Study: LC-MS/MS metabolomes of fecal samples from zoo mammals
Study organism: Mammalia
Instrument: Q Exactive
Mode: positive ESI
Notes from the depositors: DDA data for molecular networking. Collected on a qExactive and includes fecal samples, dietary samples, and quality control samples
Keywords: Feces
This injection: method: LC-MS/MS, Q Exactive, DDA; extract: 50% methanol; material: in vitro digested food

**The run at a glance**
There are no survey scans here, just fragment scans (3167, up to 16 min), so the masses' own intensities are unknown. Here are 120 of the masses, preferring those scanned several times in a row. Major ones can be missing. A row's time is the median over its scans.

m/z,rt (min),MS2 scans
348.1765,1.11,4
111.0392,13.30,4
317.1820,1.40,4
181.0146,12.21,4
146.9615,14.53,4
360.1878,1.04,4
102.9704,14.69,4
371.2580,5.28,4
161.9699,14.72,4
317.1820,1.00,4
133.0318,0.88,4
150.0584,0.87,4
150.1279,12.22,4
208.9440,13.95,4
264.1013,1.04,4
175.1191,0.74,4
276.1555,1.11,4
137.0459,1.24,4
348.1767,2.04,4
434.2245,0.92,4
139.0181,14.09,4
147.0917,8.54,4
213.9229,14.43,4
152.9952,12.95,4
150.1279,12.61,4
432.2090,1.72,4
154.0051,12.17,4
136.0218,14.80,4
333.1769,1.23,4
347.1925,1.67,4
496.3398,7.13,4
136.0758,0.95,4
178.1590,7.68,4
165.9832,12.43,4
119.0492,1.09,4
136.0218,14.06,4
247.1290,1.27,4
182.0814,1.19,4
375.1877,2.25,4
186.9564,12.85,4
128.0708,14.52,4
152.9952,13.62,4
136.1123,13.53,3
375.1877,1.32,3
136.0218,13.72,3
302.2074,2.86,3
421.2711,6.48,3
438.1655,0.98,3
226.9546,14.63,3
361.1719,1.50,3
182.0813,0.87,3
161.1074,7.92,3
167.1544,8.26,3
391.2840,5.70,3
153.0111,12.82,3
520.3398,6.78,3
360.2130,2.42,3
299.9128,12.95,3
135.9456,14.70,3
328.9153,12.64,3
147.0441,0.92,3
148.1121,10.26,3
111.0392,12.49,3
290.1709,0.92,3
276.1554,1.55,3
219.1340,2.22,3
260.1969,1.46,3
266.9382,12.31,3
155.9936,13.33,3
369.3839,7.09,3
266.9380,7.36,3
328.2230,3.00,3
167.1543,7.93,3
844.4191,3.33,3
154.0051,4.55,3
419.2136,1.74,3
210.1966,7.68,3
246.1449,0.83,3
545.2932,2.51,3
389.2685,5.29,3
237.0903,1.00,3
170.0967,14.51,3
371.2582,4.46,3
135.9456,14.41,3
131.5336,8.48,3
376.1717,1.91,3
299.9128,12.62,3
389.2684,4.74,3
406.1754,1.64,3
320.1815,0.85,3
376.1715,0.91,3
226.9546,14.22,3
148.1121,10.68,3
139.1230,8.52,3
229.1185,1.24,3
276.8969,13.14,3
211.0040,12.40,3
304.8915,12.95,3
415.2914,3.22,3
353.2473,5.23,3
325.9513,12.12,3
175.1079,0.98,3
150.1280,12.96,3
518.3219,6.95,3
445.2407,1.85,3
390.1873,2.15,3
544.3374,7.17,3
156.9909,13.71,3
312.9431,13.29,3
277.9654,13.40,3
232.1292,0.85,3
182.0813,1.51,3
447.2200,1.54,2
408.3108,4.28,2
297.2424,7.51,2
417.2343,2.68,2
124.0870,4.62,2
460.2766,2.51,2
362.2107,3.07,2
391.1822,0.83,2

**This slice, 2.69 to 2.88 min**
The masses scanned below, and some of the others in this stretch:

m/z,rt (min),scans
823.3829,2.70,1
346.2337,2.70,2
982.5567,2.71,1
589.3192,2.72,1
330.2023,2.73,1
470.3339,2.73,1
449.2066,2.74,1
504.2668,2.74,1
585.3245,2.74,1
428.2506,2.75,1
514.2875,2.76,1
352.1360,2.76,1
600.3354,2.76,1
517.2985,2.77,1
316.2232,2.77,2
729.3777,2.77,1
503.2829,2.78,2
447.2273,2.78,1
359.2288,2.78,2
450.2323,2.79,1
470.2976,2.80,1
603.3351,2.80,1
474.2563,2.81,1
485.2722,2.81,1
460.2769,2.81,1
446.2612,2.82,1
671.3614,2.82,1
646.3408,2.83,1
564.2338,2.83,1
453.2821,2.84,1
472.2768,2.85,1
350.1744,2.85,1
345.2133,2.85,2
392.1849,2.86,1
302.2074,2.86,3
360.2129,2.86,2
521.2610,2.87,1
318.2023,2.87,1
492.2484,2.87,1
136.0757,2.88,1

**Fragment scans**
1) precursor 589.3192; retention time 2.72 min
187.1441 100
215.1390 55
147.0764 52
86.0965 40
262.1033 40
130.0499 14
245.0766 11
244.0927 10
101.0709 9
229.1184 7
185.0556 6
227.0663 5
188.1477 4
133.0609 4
C25H45N6O10+; most likely C25H44N6O10 as [M+H]+. No structure assigned. (p = 0.76).
Peak assignments: m/z 86.0965 C5H12N+ | m/z 101.0709 C4H9N2O+ | m/z 130.0499 C5H8NO3+ | m/z 133.0609 C4H9N2O3+ | m/z 147.0764 C5H11N2O3+ | m/z 185.0556 C7H9N2O4+ | m/z 187.1441 C9H19N2O2+ | m/z 215.1390 C10H19N2O3+ | m/z 227.0663 C9H11N2O5+ | m/z 229.1184 C10H17N2O4+ | m/z 244.0927 C9H14N3O5+ | m/z 245.0766 C9H13N2O6+ | m/z 262.1033 C9H16N3O6+
Chance of each structure for C25H44N6O10 [M+H]+: CCC(C)C(NC(=O)C(N)C(C)O)C(=O)NC(C(=O)NC(CC(=O)O)C(=O)NC(CCC(N)=O)C(=O)O)C(C)CC (in silico): 0.10 | something else: 0.90

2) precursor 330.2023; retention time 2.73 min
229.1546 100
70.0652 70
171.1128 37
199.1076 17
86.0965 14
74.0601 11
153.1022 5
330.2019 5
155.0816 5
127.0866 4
C15H28N3O5+; most likely C15H27N3O5 as [M+H]+. No structure assigned. (p = 1.00). Likely class: Carboxylic acids and derivatives.
Peak assignments: m/z 70.0652 C4H8N+ | m/z 74.0601 C3H8NO+ | m/z 86.0965 C5H12N+ | m/z 127.0866 C6H11N2O+ | m/z 153.1022 C8H13N2O+ | m/z 155.0816 C7H11N2O2+ | m/z 171.1128 C8H15N2O2+ | m/z 199.1076 C9H15N2O3+ | m/z 229.1546 C11H21N2O3+ | m/z 330.2019 precursor
Chance of each structure for C15H27N3O5 [M+H]+: Thr-Pro-Ile, CCC(C)C(NC(=O)C1CCCN1C(=O)C(N)C(C)O)C(=O)O: 0.27 | Thr-Pro-Leu, CC(C)CC(NC(=O)C1CCCN1C(=O)C(N)C(C)O)C(=O)O: 0.15 | something else: 0.58

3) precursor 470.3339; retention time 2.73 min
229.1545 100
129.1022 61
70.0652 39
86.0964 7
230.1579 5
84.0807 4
C23H44N5O5+; most likely C23H43N5O5 as [M+H]+. No structure assigned. (p = 0.99).
Peak assignments: m/z 70.0652 C4H8N+ | m/z 84.0807 C5H10N+ | m/z 86.0964 C5H12N+ | m/z 129.1022 C6H13N2O+ | m/z 229.1545 C11H21N2O3+

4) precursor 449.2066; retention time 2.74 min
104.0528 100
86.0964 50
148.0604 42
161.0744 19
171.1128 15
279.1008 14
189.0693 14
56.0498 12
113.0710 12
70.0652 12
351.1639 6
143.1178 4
C18H33N4O7S+; most likely C18H32N4O7S as [M+H]+. No structure assigned. (p = 0.99). Likely class: Polypeptides.
Peak assignments: m/z 56.0498 C3H6N+ | m/z 70.0652 C4H8N+ | m/z 86.0964 C5H12N+ | m/z 104.0528 C4H10NS+ | m/z 113.0710 C5H9N2O+ | m/z 143.1178 C7H15N2O+ | m/z 148.0604 C5H10NO4+ | m/z 161.0744 C6H13N2OS+ | m/z 171.1128 C8H15N2O2+ | m/z 279.1008 C10H19N2O5S+

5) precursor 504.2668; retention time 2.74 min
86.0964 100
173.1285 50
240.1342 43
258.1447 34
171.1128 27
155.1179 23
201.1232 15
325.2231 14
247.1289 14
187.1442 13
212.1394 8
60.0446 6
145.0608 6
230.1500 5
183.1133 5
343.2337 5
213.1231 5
C21H38N5O9+; most likely C21H37N5O9 as [M+H]+. No structure assigned. (p = 1.00). Likely class: Polypeptides.
Peak assignments: m/z 60.0446 C2H6NO+ | m/z 86.0964 C5H12N+ | m/z 145.0608 C5H9N2O3+ | m/z 155.1179 C8H15N2O+ | m/z 171.1128 C8H15N2O2+ | m/z 173.1285 C8H17N2O2+ | m/z 183.1133 C9H15N2O2+ | m/z 187.1442 C9H19N2O2+ | m/z 201.1232 C9H17N2O3+ | m/z 212.1394 C10H18N3O2+ | m/z 213.1231 C10H17N2O3+ | m/z 230.1500 C10H20N3O3+ | m/z 240.1342 C11H18N3O3+ | m/z 247.1289 C10H19N2O5+ | m/z 258.1447 C11H20N3O4+ | m/z 325.2231 C16H29N4O3+ | m/z 343.2337 C16H31N4O4+

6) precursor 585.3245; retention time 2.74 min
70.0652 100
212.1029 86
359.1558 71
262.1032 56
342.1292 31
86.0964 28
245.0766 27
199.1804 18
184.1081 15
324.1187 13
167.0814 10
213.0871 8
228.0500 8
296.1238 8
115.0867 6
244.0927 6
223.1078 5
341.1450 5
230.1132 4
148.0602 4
C26H45N6O9+; most likely C26H44N6O9 as [M+H]+. No structure assigned. (p = 1.00). Likely class: Polypeptides.
Peak assignments: m/z 70.0652 C4H8N+ | m/z 86.0964 C5H12N+ | m/z 115.0867 C5H11N2O+ | m/z 148.0602 C5H10NO4+ | m/z 167.0814 C8H11N2O2+ | m/z 184.1081 C8H14N3O2+ | m/z 199.1804 C11H23N2O+ | m/z 212.1029 C9H14N3O3+ | m/z 213.0871 C9H13N2O4+ | m/z 223.1078 C11H15N2O3+ | m/z 228.0500 C9H10NO6+ | m/z 230.1132 C9H16N3O4+ | m/z 244.0927 C9H14N3O5+ | m/z 245.0766 C9H13N2O6+ | m/z 262.1032 C9H16N3O6+ | m/z 296.1238 C13H18N3O5+ | m/z 324.1187 C14H18N3O6+ | m/z 341.1450 C14H21N4O6+ | m/z 342.1292 C14H20N3O7+ | m/z 359.1558 C14H23N4O7+

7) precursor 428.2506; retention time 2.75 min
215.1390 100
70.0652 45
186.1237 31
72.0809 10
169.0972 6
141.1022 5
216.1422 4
C19H34N5O6+; most likely C19H33N5O6 as [M+H]+. No structure assigned. (p = 0.94).
Peak assignments: m/z 70.0652 C4H8N+ | m/z 72.0809 C4H10N+ | m/z 141.1022 C7H13N2O+ | m/z 169.0972 C8H13N2O2+ | m/z 186.1237 C8H16N3O2+ | m/z 215.1390 C10H19N2O3+
Chance of each structure for C19H33N5O6 [M+H]+: CC(C)C(NC(=O)C1CCCN1C(=O)C(NC(=O)C(N)CC(N)=O)C(C)C)C(=O)O (in silico): 0.08 | CC(N)C(=O)NC(C)C(=O)NC(C)C(=O)N1CCCC1C(=O)NC(C(=O)O)C(C)C: 0.05 | something else: 0.87

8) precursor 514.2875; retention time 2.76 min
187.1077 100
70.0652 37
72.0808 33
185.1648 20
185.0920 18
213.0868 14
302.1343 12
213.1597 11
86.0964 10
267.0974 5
C23H40N5O8+; most likely C23H39N5O8 as [M+H]+. No structure assigned. (p = 0.98). Likely class: Polypeptides.
Peak assignments: m/z 70.0652 C4H8N+ | m/z 72.0808 C4H10N+ | m/z 86.0964 C5H12N+ | m/z 185.0920 C8H13N2O3+ | m/z 185.1648 C10H21N2O+ | m/z 187.1077 C8H15N2O3+ | m/z 213.0868 C9H13N2O4+ | m/z 213.1597 C11H21N2O2+ | m/z 267.0974 C12H15N2O5+ | m/z 302.1343 C12H20N3O6+

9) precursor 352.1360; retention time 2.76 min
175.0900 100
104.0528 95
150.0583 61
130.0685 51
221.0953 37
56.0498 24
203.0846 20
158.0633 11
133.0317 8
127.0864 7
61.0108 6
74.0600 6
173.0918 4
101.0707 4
[M+H]+ of C13H25N3O4S2; a weak lead is Met-Ala-Met, CSCCC(N)C(=O)NC(C)C(=O)NC(CCSC)C(=O)O or something close to it. (p = 0.50). Likely class: Carboxylic acids and derivatives.
Peak assignments: m/z 56.0498 C3H6N+ | m/z 61.0108 C2H5S+ | m/z 74.0600 C3H8NO+ | m/z 101.0707 C4H9N2O+ | m/z 104.0528 C4H10NS+ | m/z 127.0864 C6H11N2O+ | m/z 130.0685 C6H12NS+ | m/z 133.0317 C5H9O2S+ | m/z 150.0583 C5H12NO2S+ | m/z 158.0633 C7H12NOS+ | m/z 173.0918 C7H13N2O3+ | m/z 175.0900 C7H15N2OS+ | m/z 203.0846 C8H15N2O2S+ | m/z 221.0953 C8H17N2O3S+
Chance of each structure for C13H25N3O4S2 [M+H]+: Met-Ala-Met, CSCCC(N)C(=O)NC(C)C(=O)NC(CCSC)C(=O)O: 0.40 | something else: 0.60

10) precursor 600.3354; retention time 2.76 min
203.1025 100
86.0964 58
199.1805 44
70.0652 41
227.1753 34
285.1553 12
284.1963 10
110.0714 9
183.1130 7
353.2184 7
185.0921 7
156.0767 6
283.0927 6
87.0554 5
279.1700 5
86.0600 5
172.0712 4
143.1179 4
C26H46N7O9+; most likely C26H45N7O9 as [M+H]+. No structure assigned. (p = 1.00). Likely class: Polypeptides.
Peak assignments: m/z 70.0652 C4H8N+ | m/z 86.0600 C4H8NO+ | m/z 86.0964 C5H12N+ | m/z 87.0554 C3H7N2O+ | m/z 110.0714 C5H8N3+ | m/z 143.1179 C7H15N2O+ | m/z 156.0767 C6H10N3O2+ | m/z 172.0712 C6H10N3O3+ | m/z 183.1130 C9H15N2O2+ | m/z 185.0921 C8H13N2O3+ | m/z 199.1805 C11H23N2O+ | m/z 203.1025 C8H15N2O4+ | m/z 227.1753 C12H23N2O2+ | m/z 279.1700 C15H23N2O3+ | m/z 283.0927 C12H15N2O6+ | m/z 284.1963 C14H26N3O3+ | m/z 353.2184 C17H29N4O4+

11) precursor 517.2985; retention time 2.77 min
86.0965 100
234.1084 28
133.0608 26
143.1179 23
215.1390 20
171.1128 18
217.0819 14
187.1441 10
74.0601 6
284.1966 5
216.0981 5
Ion formula probably C22H41N6O8+. (p = 0.73).
Peak assignments: m/z 74.0601 C3H8NO+ | m/z 86.0965 C5H12N+ | m/z 133.0608 C4H9N2O3+ | m/z 143.1179 C7H15N2O+ | m/z 171.1128 C8H15N2O2+ | m/z 187.1441 C9H19N2O2+ | m/z 215.1390 C10H19N2O3+ | m/z 216.0981 C8H14N3O4+ | m/z 217.0819 C8H13N2O5+ | m/z 234.1084 C8H16N3O5+ | m/z 284.1966 C14H26N3O3+

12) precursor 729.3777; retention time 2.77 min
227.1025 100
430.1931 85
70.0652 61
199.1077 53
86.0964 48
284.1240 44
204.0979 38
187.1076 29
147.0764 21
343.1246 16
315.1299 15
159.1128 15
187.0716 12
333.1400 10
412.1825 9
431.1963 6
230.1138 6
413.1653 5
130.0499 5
Ion formula probably C31H53N8O12+. (p = 0.55).
Peak assignments: m/z 70.0652 C4H8N+ | m/z 86.0964 C5H12N+ | m/z 130.0499 C5H8NO3+ | m/z 147.0764 C5H11N2O3+ | m/z 159.1128 C7H15N2O2+ | m/z 187.0716 C7H11N2O4+ | m/z 187.1076 C8H15N2O3+ | m/z 199.1077 C9H15N2O3+ | m/z 204.0979 C7H14N3O4+ | m/z 227.1025 C10H15N2O4+ | m/z 230.1138 C9H16N3O4+ | m/z 284.1240 C12H18N3O5+ | m/z 315.1299 C12H19N4O6+ | m/z 343.1246 C13H19N4O7+ | m/z 413.1653 C16H29O12+

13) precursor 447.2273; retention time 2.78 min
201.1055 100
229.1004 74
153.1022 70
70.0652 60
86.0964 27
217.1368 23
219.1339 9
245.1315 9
C19H35N4O6S+; most likely C19H34N4O6S as [M+H]+. No structure assigned. (p = 0.71).
Peak assignments: m/z 70.0652 C4H8N+ | m/z 86.0964 C5H12N+ | m/z 153.1022 C8H13N2O+ | m/z 201.1055 C9H17N2OS+ | m/z 217.1368 C10H21N2OS+ | m/z 219.1339 C9H19N2O4+

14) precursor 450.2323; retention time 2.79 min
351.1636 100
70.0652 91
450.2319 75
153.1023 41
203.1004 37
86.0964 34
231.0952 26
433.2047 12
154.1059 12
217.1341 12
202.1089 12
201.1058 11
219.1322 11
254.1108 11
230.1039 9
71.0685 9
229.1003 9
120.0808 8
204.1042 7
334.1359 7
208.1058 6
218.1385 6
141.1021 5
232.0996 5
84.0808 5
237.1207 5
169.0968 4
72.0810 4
Comes out with scan 7, and the two masses fit one molecule, C19H33N5O6, as [M+H]+ there and [M+Na]+ here. The ion is then C19H33N5NaO6+.
Peak assignments: m/z 70.0652 C4H8N+ | m/z 72.0810 C4H10N+ | m/z 84.0808 C5H10N+ | m/z 86.0964 C5H12N+ | m/z 120.0808 C8H10N+ | m/z 141.1021 C7H13N2O+ | m/z 153.1023 C8H13N2O+ | m/z 169.0968 C8H13N2O2+ | m/z 202.1089 C10H12N5+ | m/z 203.1004 C6H16N2NaO4+ | m/z 208.1058 C8H15N3NaO2+ | m/z 217.1341 C13H17N2O+ | m/z 230.1039 C11H12N5O+ | m/z 231.0952 C7H16N2NaO5+ | m/z 237.1207 C10H18N2NaO3+ | m/z 254.1108 C9H17N3NaO4+ | m/z 351.1636 C14H24N4NaO5+ (loss of C5H9NO) | m/z 433.2047 C19H30N4NaO6+ (loss of NH3) | m/z 450.2319 precursor

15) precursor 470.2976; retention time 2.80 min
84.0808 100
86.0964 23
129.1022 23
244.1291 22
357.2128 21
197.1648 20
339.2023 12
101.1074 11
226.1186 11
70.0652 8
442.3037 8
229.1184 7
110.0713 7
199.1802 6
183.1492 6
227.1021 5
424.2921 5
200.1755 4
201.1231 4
C22H40N5O6+; most likely C22H39N5O6 as [M+H]+. No structure assigned. (p = 0.91).
Peak assignments: m/z 70.0652 C4H8N+ | m/z 84.0808 C5H10N+ | m/z 86.0964 C5H12N+ | m/z 101.1074 C5H13N2+ | m/z 110.0713 C5H8N3+ | m/z 129.1022 C6H13N2O+ | m/z 183.1492 C10H19N2O+ | m/z 197.1648 C11H21N2O+ | m/z 199.1802 C11H23N2O+ | m/z 200.1755 C10H22N3O+ | m/z 201.1231 C9H17N2O3+ | m/z 226.1186 C10H16N3O3+ | m/z 227.1021 C10H15N2O4+ | m/z 229.1184 C10H17N2O4+ | m/z 244.1291 C10H18N3O4+ | m/z 339.2023 C16H27N4O4+ | m/z 357.2128 C16H29N4O5+ | m/z 424.2921 C21H38N5O4+ (loss of CH2O2) | m/z 442.3037 C21H40N5O5+ (loss of CO)

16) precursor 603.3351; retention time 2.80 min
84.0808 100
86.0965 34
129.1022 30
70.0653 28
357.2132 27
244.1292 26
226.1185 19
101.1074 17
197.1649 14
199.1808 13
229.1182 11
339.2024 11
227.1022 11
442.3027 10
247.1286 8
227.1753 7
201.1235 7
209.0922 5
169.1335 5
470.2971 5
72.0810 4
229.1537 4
C26H47N6O10+; most likely C26H46N6O10 as [M+H]+. No structure assigned. (p = 0.83).
Peak assignments: m/z 70.0653 C4H8N+ | m/z 72.0810 C4H10N+ | m/z 84.0808 C5H10N+ | m/z 86.0965 C5H12N+ | m/z 101.1074 C5H13N2+ | m/z 129.1022 C6H13N2O+ | m/z 169.1335 C9H17N2O+ | m/z 197.1649 C11H21N2O+ | m/z 199.1808 C11H23N2O+ | m/z 201.1235 C9H17N2O3+ | m/z 209.0922 C10H13N2O3+ | m/z 226.1185 C10H16N3O3+ | m/z 227.1022 C10H15N2O4+ | m/z 227.1753 C12H23N2O2+ | m/z 229.1182 C10H17N2O4+ | m/z 229.1537 C11H21N2O3+ | m/z 244.1292 C10H18N3O4+ | m/z 247.1286 C10H19N2O5+ | m/z 339.2024 C16H27N4O4+ | m/z 357.2132 C16H29N4O5+ | m/z 442.3027 C21H40N5O5+
Chance of each structure for C26H46N6O10 [M+H]+: CCC(C)C(NC(=O)C(CCCCN)NC(=O)C(N)CC(=O)O)C(=O)NC(C(=O)NC(CC(=O)O)C(=O)O)C(C)CC: 0.10 | CC(C)CC(N)C(=O)NC(CC(=O)O)C(=O)NC(CCCCN)C(=O)NC(CC(C)C)C(=O)NC(CC(=O)O)C(=O)O (in silico): 0.09 | CCC(C)C(NC(=O)C(NC(=O)C(CC(=O)O)NC(=O)C(CCCCN)NC(=O)C(N)CCC(=O)O)C(C)C)C(=O)O: 0.04 | CCC(C)C(NC(=O)C(CC(=O)O)NC(=O)C(CCCCN)NC(=O)C(CC(=O)O)NC(=O)C(N)CC(C)C)C(=O)O (in silico): 0.03 | something else: 0.74

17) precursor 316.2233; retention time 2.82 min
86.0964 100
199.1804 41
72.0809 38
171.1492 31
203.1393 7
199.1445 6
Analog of H-Leu-Ile-OH (CCC(C)C(NC(=O)C(N)CC(C)C)C(=O)O); mass difference +71.0371, +C3H5NO. 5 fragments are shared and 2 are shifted. Formula C15H29N3O4, [M+H]+. The formula is firmer than the structure.
Peak assignments: m/z 72.0809 C4H10N+ | m/z 86.0964 C5H12N+ | m/z 199.1804 C11H23N2O+ | m/z 203.1393 C9H19N2O3+

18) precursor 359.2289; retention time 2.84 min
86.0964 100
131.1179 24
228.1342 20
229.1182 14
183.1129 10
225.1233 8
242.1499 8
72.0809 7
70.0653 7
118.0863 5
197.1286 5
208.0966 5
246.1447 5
C16H31N4O5+; most likely C16H30N4O5 as [M+H]+. No structure assigned. (p = 0.98). Likely class: Carboxylic acids and derivatives.
Peak assignments: m/z 70.0653 C4H8N+ | m/z 72.0809 C4H10N+ | m/z 86.0964 C5H12N+ | m/z 118.0863 C5H12NO2+ | m/z 131.1179 C6H15N2O+ | m/z 183.1129 C9H15N2O2+ | m/z 197.1286 C10H17N2O2+ | m/z 225.1233 C11H17N2O3+ | m/z 228.1342 C10H18N3O3+ | m/z 229.1182 C10H17N2O4+ | m/z 242.1499 C11H20N3O3+ | m/z 246.1447 C10H20N3O4+
Chance of each structure for C16H30N4O5 [M+H]+: Ile-Gln-Val, CCC(C)C(N)C(=O)NC(CCC(N)=O)C(=O)NC(C(=O)O)C(C)C: 0.19 | Leu-Gln-Val, CC(C)CC(N)C(=O)NC(CCC(N)=O)C(=O)NC(C(=O)O)C(C)C: 0.11 | something else: 0.70

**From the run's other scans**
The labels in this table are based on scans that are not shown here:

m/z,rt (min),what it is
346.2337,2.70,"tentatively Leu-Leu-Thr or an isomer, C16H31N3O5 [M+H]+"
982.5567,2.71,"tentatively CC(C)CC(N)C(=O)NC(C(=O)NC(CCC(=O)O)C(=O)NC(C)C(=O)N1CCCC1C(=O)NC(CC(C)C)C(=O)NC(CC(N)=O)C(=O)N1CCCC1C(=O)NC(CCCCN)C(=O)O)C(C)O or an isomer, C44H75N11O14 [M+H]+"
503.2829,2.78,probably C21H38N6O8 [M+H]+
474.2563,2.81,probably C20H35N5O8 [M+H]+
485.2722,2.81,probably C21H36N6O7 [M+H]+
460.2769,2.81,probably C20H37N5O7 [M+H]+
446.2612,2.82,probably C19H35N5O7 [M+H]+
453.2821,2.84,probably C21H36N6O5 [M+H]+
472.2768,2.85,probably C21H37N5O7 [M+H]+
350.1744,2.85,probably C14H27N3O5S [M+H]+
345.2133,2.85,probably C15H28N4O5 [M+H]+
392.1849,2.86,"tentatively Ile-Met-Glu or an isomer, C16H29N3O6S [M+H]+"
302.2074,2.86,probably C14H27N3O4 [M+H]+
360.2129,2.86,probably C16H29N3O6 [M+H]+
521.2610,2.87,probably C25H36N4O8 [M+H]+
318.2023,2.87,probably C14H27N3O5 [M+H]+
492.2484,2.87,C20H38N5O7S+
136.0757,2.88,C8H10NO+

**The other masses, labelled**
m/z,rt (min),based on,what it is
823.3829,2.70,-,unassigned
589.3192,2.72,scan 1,probably C25H44N6O10 [M+H]+
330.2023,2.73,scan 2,probably C15H27N3O5 [M+H]+
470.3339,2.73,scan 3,probably C23H43N5O5 [M+H]+
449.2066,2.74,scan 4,probably C18H32N4O7S [M+H]+
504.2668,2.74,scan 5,probably C21H37N5O9 [M+H]+
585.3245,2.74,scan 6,probably C26H44N6O9 [M+H]+
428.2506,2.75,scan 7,probably C19H33N5O6 [M+H]+
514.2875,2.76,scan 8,probably C23H39N5O8 [M+H]+
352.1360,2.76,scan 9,"tentatively Met-Ala-Met or an isomer, C13H25N3O4S2 [M+H]+"
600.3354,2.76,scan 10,probably C26H45N7O9 [M+H]+
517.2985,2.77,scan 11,tentatively C22H41N6O8+
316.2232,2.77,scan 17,probably C15H29N3O4 [M+H]+
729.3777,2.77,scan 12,tentatively C31H53N8O12+
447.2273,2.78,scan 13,probably C19H34N4O6S [M+H]+
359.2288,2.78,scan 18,probably C16H30N4O5 [M+H]+
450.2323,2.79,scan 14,tentatively C19H33N5NaO6+
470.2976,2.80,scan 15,probably C22H39N5O6 [M+H]+
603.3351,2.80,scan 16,probably C26H46N6O10 [M+H]+
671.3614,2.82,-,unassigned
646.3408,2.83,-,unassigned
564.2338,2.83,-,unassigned